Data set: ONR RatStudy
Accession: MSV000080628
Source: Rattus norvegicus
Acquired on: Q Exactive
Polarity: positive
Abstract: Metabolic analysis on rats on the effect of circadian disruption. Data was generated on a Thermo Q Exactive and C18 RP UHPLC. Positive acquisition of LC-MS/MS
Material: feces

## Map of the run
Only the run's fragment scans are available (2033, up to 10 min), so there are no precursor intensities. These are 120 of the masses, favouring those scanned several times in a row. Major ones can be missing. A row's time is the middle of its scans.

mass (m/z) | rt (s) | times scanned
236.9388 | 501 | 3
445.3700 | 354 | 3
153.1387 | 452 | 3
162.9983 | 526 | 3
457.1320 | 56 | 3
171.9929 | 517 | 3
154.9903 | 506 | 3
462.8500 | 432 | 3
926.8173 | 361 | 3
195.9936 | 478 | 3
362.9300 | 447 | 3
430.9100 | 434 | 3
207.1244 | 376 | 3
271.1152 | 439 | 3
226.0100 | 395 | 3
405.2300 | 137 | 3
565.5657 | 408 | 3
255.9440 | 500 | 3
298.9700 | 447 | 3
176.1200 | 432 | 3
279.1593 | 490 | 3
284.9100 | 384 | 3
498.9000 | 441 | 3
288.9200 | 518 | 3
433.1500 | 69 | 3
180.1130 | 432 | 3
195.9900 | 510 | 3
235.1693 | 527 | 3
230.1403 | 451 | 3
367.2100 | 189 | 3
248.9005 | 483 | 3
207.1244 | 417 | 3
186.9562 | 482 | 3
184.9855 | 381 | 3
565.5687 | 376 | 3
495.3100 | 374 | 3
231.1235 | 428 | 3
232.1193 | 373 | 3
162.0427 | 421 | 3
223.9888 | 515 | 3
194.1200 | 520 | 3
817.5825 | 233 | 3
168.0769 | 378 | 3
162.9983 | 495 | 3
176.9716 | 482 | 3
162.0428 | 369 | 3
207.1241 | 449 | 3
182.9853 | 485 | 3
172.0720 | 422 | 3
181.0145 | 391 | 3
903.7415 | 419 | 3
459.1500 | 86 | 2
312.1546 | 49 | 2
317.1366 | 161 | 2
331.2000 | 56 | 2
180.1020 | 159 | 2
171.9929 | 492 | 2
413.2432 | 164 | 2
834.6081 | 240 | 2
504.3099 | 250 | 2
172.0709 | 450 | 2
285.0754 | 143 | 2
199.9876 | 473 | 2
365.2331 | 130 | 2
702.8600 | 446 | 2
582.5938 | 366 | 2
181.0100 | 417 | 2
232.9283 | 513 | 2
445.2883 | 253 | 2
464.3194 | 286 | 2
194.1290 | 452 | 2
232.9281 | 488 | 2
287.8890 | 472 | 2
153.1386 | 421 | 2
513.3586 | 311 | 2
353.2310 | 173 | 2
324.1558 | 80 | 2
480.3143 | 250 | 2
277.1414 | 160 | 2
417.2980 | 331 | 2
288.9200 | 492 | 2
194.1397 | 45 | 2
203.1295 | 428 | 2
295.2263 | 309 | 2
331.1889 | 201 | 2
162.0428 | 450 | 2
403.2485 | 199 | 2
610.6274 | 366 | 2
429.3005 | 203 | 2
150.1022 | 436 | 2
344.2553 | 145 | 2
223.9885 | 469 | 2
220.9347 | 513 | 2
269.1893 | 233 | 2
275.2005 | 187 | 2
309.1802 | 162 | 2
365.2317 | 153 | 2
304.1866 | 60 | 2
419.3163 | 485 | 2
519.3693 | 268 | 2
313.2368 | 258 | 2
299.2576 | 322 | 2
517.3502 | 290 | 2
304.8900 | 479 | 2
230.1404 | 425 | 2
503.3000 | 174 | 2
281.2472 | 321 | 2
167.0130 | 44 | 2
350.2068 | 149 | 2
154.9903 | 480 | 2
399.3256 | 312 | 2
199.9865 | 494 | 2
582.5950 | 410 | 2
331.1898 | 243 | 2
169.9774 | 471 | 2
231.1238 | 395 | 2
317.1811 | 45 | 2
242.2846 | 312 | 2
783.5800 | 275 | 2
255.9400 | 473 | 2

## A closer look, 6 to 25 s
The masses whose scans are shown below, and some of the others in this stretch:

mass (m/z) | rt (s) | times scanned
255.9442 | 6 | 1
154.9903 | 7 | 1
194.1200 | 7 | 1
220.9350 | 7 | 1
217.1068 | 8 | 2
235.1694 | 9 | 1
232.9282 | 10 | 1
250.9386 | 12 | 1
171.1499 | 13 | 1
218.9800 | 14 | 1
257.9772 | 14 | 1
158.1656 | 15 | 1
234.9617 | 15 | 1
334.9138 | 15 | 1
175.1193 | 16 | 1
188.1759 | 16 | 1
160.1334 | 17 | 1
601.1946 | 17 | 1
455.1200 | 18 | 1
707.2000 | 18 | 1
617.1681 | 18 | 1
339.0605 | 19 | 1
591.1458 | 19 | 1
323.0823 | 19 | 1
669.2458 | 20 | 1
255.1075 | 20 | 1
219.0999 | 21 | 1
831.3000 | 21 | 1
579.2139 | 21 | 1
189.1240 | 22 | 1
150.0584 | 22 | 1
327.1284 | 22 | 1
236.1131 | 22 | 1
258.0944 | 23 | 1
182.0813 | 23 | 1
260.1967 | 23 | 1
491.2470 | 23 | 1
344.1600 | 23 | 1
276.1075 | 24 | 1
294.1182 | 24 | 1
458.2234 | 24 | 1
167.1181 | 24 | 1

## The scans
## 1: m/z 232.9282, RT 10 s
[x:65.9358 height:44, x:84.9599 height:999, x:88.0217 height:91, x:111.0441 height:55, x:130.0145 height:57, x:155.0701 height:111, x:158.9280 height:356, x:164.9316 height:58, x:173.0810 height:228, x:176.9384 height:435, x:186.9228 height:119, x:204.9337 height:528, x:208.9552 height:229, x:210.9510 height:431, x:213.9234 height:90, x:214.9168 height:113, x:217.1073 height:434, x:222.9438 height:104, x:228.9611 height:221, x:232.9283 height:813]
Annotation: Reads as inorganic or metal-containing ion. Confidence 0.80.

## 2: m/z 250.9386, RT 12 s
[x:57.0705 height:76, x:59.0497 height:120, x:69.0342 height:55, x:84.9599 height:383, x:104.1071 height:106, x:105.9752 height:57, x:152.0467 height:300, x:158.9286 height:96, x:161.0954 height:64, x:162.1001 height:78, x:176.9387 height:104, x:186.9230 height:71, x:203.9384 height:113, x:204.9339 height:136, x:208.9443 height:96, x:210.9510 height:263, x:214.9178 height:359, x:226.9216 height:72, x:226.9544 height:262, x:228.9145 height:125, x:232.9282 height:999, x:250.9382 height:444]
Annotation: Reads as inorganic or metal-containing ion. Confidence 0.80.

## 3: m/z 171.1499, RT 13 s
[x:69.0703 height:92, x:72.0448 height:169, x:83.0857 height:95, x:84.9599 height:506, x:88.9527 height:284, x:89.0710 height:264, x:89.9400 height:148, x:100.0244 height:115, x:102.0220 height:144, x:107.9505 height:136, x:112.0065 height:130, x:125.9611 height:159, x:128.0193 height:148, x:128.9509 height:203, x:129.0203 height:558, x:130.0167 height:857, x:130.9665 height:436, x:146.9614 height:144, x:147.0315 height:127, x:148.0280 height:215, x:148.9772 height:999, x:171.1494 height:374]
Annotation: Tentative composition C9H19N2O+. A better scan would help confirm this. Much of the strong signal is not assigned to this ion.

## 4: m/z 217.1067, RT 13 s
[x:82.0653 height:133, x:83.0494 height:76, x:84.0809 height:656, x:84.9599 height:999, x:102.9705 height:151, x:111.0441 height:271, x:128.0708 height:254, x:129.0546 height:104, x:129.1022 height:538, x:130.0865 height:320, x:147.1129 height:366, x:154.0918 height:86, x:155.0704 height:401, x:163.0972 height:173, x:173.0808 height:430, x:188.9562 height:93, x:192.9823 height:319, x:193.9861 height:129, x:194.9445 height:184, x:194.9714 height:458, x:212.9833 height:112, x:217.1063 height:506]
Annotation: Tentative composition C9H14N4NaO+. A better scan would help confirm this.

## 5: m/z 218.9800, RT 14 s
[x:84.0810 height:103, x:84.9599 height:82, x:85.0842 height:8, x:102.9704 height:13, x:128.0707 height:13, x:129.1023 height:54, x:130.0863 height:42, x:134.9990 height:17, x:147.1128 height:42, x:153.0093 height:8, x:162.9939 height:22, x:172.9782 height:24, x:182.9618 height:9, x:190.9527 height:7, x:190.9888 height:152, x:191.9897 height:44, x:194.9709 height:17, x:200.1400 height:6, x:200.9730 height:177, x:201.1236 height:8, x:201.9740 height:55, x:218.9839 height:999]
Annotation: Reads as inorganic or metal-containing ion. A better scan would help confirm this. Confidence 0.78.

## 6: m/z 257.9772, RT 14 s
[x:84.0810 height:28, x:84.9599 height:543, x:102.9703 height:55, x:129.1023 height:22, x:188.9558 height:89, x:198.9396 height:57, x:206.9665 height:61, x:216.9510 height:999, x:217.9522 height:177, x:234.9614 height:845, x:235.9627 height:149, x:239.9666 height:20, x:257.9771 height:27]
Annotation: Reads as inorganic or metal-containing ion. Confidence 0.80.

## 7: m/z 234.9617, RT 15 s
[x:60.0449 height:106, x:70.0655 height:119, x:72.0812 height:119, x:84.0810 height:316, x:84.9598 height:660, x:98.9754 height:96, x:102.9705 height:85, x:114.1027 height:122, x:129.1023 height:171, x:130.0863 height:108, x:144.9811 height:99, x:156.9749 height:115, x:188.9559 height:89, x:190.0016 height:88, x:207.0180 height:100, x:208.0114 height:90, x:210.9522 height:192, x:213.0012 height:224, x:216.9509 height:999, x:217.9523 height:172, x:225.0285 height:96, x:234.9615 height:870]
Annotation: Reads as inorganic or metal-containing ion. A better scan would help confirm this. Confidence 0.78.

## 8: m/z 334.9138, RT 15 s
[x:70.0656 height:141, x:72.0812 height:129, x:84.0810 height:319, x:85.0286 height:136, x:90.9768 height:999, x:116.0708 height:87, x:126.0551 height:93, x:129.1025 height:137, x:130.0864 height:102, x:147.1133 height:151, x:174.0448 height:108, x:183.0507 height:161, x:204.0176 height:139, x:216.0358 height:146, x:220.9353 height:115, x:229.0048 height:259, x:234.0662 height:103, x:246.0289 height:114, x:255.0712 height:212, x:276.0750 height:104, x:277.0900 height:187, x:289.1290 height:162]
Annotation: Reads as inorganic or metal-containing ion. A better scan would help confirm this. Confidence 0.77.

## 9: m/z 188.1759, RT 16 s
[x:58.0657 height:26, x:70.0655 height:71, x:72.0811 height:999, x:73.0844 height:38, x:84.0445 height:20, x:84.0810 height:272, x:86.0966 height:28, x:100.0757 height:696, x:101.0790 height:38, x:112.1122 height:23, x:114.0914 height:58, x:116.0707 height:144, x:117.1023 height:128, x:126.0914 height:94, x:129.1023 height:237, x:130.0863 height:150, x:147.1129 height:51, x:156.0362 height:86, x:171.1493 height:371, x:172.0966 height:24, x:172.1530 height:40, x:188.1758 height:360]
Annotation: Neutral formula C9H21N3O ([M+H]+); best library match N1-Acetylspermidine, SMILES CC(=O)NCCCNCCCCN.
Fragment ions: 58.0657 C3H8N+; 70.0655 C4H8N+; 72.0811 C4H10N+ (piece *CCCCN); 84.0445 C4H6NO+; 84.0810 C5H10N+; 86.0966 C5H12N+; 100.0757 C5H10NO+ (piece *CCCNC(C)=O); 112.1122 C7H14N+ (loss of C2H8N2O); 114.0914 C6H12NO+ (loss of C3H10N2); 117.1023 C5H13N2O+ (piece *NCCCNC(C)=O); 129.1023 C6H13N2O+ (piece *CNCCCNC(C)=O); 171.1493 C9H19N2O+ (loss of NH3); 188.1758 C9H22N3O+ precursor

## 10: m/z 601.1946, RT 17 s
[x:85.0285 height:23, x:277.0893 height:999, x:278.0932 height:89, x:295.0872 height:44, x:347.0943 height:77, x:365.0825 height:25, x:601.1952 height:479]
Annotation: Ion C21H38NaO18+, likely [M+Na]+ of C21H38O18; structure open. Confidence 0.81. Class: Glycerolipids.
Fragment ions: 277.0893 C9H18NaO8+; 347.0943 C12H20NaO10+; 601.1952 C21H38NaO18+ precursor

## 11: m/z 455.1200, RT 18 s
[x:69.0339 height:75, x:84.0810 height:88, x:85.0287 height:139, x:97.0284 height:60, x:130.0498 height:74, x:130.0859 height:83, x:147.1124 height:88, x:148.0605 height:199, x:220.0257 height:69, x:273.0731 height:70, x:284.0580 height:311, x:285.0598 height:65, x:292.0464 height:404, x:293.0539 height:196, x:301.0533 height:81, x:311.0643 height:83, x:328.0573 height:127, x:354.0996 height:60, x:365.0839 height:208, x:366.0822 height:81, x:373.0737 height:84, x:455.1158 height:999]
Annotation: Low-mass fragments fit 147.1124 C6H15N2O2+, 130.0498 C5H8NO3+, 85.0287 C4H5O2+, 84.0810 C5H10N+, 69.0339 C4H5O+. Commonly read as 84.0810 (lysine or pipecolate immonium), though other structures fit. Candidate ion formulas, none certain: C21H19N4O8+ 0.14. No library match.

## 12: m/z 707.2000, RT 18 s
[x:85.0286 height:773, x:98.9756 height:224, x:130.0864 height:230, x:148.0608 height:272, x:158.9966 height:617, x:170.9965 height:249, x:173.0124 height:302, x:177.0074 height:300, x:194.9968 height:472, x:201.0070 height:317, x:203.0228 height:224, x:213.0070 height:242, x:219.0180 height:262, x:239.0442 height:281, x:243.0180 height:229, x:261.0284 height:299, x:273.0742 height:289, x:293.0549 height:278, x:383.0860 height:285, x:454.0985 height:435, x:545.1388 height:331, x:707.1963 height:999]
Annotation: Low-mass fragments fit 85.0286 C4H5O2+. Formula: undetermined. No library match.

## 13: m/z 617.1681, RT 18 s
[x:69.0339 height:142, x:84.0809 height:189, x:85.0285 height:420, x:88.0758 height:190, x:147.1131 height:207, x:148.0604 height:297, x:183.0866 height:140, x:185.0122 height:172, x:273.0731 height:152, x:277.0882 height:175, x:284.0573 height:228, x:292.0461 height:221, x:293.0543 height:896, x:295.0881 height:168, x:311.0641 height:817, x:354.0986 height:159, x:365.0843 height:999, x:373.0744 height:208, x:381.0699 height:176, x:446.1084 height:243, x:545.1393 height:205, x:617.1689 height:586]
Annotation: Elutes with scan 10, and together they fit one molecule, C21H38O18, as [M+Na]+ there and [M+K]+ here. Going by this scan only: Low-mass fragments fit 147.1131 C6H15N2O2+, 88.0758 C4H10NO+, 85.0285 C4H5O2+, 84.0809 C5H10N+, 69.0339 C4H5O+. Commonly read as 84.0809 (lysine or pipecolate immonium), though other structures fit. Formula: undetermined. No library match.

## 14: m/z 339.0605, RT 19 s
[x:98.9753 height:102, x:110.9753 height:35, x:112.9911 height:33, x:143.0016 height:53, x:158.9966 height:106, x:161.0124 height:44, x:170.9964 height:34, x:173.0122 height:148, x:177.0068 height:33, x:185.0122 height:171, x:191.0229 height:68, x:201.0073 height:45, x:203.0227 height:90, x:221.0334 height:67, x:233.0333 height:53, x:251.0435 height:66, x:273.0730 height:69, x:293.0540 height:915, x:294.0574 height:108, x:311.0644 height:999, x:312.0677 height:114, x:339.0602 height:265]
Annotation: Reads as metal adduct ion. Confidence 0.72.

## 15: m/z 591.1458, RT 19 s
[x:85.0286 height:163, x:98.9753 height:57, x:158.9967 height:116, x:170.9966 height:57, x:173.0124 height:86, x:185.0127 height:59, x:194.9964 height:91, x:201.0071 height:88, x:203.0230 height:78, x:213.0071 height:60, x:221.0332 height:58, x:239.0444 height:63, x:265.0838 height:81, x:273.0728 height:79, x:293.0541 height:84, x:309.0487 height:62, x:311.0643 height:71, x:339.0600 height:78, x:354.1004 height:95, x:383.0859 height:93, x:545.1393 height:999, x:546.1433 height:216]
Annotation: Precursor loses CH2O2 to 545.1393. Low-mass fragments fit 85.0286 C4H5O2+. Formula: undetermined. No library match.

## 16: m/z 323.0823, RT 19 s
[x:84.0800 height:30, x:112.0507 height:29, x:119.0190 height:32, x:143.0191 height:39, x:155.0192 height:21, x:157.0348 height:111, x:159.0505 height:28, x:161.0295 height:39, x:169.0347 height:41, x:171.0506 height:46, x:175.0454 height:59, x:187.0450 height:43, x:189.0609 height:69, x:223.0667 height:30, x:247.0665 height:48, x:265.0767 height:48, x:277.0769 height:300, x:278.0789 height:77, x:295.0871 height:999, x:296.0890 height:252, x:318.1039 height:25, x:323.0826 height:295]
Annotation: Precursor loses CO to 295.0871, CH2O2 to 277.0769. Candidate ion formulas, none certain: C9H15N4O9+ 0.12. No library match.

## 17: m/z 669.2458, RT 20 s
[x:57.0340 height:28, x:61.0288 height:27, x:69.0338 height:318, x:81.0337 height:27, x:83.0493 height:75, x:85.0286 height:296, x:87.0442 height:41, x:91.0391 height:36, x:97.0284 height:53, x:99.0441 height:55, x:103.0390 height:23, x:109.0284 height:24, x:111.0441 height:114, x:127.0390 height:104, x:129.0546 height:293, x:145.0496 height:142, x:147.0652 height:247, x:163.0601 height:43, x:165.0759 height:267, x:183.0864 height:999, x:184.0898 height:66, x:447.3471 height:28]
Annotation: Tentative composition C24H45O21+. Another ion of the same compound would help confirm this. Confidence 0.61.
Fragment ions: 69.0338 C4H5O+; 83.0493 C5H7O+; 85.0286 C4H5O2+; 87.0442 C4H7O2+; 97.0284 C5H5O2+; 99.0441 C5H7O2+; 111.0441 C6H7O2+; 127.0390 C6H7O3+; 129.0546 C6H9O3+; 145.0496 C6H9O4+; 147.0652 C6H11O4+; 163.0601 C6H11O5+; 165.0759 C6H13O5+; 183.0864 C6H15O6+

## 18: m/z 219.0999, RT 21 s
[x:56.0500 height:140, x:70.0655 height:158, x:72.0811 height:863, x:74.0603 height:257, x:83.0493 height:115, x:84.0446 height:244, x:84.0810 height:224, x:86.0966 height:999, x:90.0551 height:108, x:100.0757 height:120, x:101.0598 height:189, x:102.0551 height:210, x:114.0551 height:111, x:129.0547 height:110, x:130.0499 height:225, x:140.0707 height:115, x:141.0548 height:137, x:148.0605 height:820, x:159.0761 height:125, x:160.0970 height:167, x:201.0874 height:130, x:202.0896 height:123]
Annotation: Low-mass fragments fit 86.0966 C5H12N+, 84.0810 C5H10N+, 84.0446 C4H6NO+, 83.0493 C5H7O+, 74.0603 C3H8NO+, 72.0811 C4H10N+, 70.0655 C4H8N+, 56.0500 C3H6N+. Commonly read as 86.0966 (leucine or isoleucine immonium), 84.0810 (lysine or pipecolate immonium), 84.0446 (glutamate or glutamine fragment), though other structures fit. Formula: undetermined. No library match.

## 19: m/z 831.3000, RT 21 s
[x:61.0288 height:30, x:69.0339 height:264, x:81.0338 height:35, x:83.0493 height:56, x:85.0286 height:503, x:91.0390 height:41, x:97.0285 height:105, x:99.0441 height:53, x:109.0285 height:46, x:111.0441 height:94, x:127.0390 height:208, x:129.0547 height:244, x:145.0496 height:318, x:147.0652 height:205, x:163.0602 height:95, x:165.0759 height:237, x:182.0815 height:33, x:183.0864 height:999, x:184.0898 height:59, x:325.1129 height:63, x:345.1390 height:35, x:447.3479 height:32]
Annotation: Ion C30H55O26+, likely [M+H]+ of C30H54O26; structure open. Confidence 0.74.
Fragment ions: 69.0339 C4H5O+; 83.0493 C5H7O+; 85.0286 C4H5O2+; 91.0390 C3H7O3+; 97.0285 C5H5O2+; 99.0441 C5H7O2+; 109.0285 C6H5O2+; 111.0441 C6H7O2+; 127.0390 C6H7O3+; 129.0547 C6H9O3+; 145.0496 C6H9O4+; 147.0652 C6H11O4+; 163.0602 C6H11O5+; 165.0759 C6H13O5+; 183.0864 C6H15O6+; 325.1129 C12H21O10+

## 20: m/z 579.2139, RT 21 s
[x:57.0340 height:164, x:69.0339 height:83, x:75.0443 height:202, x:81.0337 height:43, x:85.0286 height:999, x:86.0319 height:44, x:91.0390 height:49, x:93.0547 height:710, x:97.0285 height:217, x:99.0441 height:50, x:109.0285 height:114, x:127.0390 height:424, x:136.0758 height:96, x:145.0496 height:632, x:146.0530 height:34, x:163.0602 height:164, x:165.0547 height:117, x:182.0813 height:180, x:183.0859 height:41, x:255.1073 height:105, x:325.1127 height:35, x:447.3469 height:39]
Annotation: Appears at about the same time as scan 10, and together they fit one molecule, C21H38O18, as [M+Na]+ there and [M+H]+ here. That would make the ion C21H39O18+.
Fragment ions: 57.0340 C3H5O+; 69.0339 C4H5O+; 75.0443 C3H7O2+; 81.0337 C5H5O+; 85.0286 C4H5O2+; 91.0390 C3H7O3+; 93.0547 C3H9O3+; 97.0285 C5H5O2+; 99.0441 C5H7O2+; 109.0285 C6H5O2+; 127.0390 C6H7O3+; 145.0496 C6H9O4+; 163.0602 C6H11O5+; 165.0547 C9H9O3+; 255.1073 C9H19O8+

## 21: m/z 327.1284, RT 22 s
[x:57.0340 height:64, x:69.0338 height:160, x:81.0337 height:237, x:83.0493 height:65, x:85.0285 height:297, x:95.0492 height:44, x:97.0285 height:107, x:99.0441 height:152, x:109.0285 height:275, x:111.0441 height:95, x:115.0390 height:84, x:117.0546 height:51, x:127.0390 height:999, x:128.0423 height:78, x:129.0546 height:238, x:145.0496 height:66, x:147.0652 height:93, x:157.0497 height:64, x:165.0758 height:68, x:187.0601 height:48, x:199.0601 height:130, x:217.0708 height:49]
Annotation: Composition C12H23O10+; not identified further. Confidence 1.00.
Ranked candidates for C12H24O11 [M+H-H2O]+: maltitol, OCC(O)C(O)C(OC1OC(CO)C(O)C(O)C1O)C(O)CO (28%); alpha-Galf-(1->2)-Gal-OH, OCC(O)C(O)C(O)C(CO)OC1OC(C(O)CO)C(O)C1O (3%); none of these (69%)
Fragment ions: 57.0340 C3H5O+; 69.0338 C4H5O+; 81.0337 C5H5O+; 83.0493 C5H7O+; 85.0285 C4H5O2+; 95.0492 C6H7O+; 97.0285 C5H5O2+; 99.0441 C5H7O2+; 109.0285 C6H5O2+; 111.0441 C6H7O2+; 115.0390 C5H7O3+; 117.0546 C5H9O3+; 127.0390 C6H7O3+; 129.0546 C6H9O3+; 145.0496 C6H9O4+; 147.0652 C6H11O4+; 157.0497 C7H9O4+; 165.0758 C6H13O5+; 199.0601 C9H11O5+; 217.0708 C9H13O6+

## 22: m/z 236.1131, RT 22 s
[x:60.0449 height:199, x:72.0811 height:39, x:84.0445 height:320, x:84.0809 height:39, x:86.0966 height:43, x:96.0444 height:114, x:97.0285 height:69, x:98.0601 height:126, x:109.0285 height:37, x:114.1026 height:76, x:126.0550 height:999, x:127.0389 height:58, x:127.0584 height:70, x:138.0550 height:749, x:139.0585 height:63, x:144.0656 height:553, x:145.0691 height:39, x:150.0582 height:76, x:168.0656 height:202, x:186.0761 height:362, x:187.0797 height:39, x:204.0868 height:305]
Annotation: [M+H]+ of C9H17NO6; probably Methyl 2-acetamido-2-deoxy-glucopyranoside, COC1OC(CO)C(O)C(O)C1NC(C)=O or a near isomer. Confidence 0.83. Class: Organooxygen compounds.
Ranked candidates for C9H17NO6 [M+H]+: Methyl 2-acetamido-2-deoxy-glucopyranoside, COC1OC(CO)C(O)C(O)C1NC(C)=O (29%); COC1OC(CO)C(O)C(NC(C)=O)C1O (4%); COC1OC(C(O)CO)C(O)C1NC(C)=O (3%); none of these (64%)
Fragment ions: 60.0449 C2H6NO+; 84.0445 C4H6NO+; 86.0966 C5H12N+; 96.0444 C5H6NO+; 97.0285 C5H5O2+; 98.0601 C5H8NO+; 126.0550 C6H8NO2+; 127.0389 C6H7O3+; 138.0550 C7H8NO2+; 144.0656 C6H10NO3+ (loss of C3H8O3); 168.0656 C8H10NO3+; 186.0761 C8H12NO4+; 204.0868 C8H14NO5+ (loss of CH4O)

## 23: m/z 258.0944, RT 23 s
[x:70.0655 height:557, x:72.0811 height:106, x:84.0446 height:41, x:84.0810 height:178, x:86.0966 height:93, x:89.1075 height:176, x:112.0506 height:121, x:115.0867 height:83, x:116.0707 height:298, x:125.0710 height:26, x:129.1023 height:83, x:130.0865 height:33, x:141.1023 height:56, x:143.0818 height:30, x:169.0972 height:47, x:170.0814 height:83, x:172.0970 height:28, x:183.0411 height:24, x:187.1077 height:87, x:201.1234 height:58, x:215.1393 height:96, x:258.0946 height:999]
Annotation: Comes out with scan 22, and together they fit one molecule, C9H17NO6, as [M+H]+ there and [M+Na]+ here. [M+Na]+ of C9H17NO6; a weak lead is Methyl 2-acetamido-2-deoxy-glucopyranoside, COC1OC(CO)C(O)C(O)C1NC(C)=O or something close to it. Confidence 0.64. Class: Organooxygen compounds. Another ion of the same compound would help confirm this.
Fragment ions: 70.0655 C4H8N+; 72.0811 C4H10N+; 84.0446 C4H6NO+; 84.0810 C5H10N+; 86.0966 C5H12N+; 116.0707 C5H10NO2+; 130.0865 C6H12NO2+; 170.0814 C8H12NO3+; 172.0970 C8H14NO3+ (loss of CH3NaO3); 258.0946 C9H17NNaO6+ precursor

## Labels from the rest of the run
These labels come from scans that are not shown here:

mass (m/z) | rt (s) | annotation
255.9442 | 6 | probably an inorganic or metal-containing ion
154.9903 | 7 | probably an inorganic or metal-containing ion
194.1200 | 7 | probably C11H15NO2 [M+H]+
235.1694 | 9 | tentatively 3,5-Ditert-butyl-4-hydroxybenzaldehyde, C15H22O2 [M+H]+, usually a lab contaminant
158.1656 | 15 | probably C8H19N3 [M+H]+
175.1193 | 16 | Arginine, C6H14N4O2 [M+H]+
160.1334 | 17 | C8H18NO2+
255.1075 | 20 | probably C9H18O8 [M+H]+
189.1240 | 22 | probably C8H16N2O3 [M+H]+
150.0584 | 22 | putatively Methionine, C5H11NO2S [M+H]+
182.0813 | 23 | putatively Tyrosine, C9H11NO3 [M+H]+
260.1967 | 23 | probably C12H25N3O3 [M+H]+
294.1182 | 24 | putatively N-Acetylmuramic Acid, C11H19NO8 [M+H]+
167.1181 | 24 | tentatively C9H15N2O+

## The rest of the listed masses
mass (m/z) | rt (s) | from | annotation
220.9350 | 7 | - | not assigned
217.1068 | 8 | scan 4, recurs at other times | tentatively C9H14N4NaO+ (perhaps background, or a peak's tail)
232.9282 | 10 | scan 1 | probably an inorganic or metal-containing ion
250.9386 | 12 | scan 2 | probably an inorganic or metal-containing ion
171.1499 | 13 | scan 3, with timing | probably [M+H-NH3]+ of the molecule that gives 188.1759 (putatively N1-Acetylspermidine)
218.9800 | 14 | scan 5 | probably an inorganic or metal-containing ion
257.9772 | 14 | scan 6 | probably an inorganic or metal-containing ion
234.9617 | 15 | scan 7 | probably an inorganic or metal-containing ion
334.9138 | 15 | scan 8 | probably an inorganic or metal-containing ion
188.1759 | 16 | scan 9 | putatively N1-Acetylspermidine, C9H21N3O [M+H]+
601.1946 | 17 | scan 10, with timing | probably [M+Na]+ of the molecule that gives 579.2139 (C21H38O18)
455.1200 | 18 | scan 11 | not assigned
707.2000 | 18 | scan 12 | not assigned
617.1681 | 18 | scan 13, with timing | probably [M+K]+ of the molecule that gives 579.2139 (C21H38O18)
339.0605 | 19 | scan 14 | probably a metal adduct ion
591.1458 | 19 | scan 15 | not assigned
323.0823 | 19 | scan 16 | not assigned
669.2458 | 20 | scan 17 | tentatively C24H45O21+
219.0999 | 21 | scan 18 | not assigned
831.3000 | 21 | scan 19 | probably C30H54O26 [M+H]+
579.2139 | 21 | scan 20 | probably C21H38O18 [M+H]+
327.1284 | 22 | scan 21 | C12H23O10+
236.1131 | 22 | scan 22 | likely Methyl 2-acetamido-2-deoxy-glucopyranoside or an isomer, C9H17NO6 [M+H]+
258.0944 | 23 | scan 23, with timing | probably [M+Na]+ of the molecule that gives 236.1131 (likely Methyl 2-acetamido-2-deoxy-glucopyranoside or an isomer)
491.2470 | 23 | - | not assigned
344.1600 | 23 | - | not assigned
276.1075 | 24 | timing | probably [M+H-H2O]+ of the molecule that gives 294.1182 (putatively N-Acetylmuramic Acid)
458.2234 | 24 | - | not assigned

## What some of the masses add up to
- At 16 s, 2 masses probably come from one molecule, putatively N1-Acetylspermidine (C9H21N3O): 188.1759 [M+H]+ and 171.1499 [M+H-NH3]+.
- At 21 s, 3 masses probably come from one molecule, C21H38O18: 579.2139 [M+H]+, 601.1946 [M+Na]+ and 617.1681 [M+K]+.
- At 22 s, 2 masses probably come from one molecule, likely Methyl 2-acetamido-2-deoxy-glucopyranoside or an isomer (C9H17NO6): 236.1131 [M+H]+ and 258.0944 [M+Na]+.
- At 24 s, 2 masses probably come from one molecule, putatively N-Acetylmuramic Acid (C11H19NO8): 294.1182 [M+H]+ and 276.1075 [M+H-H2O]+.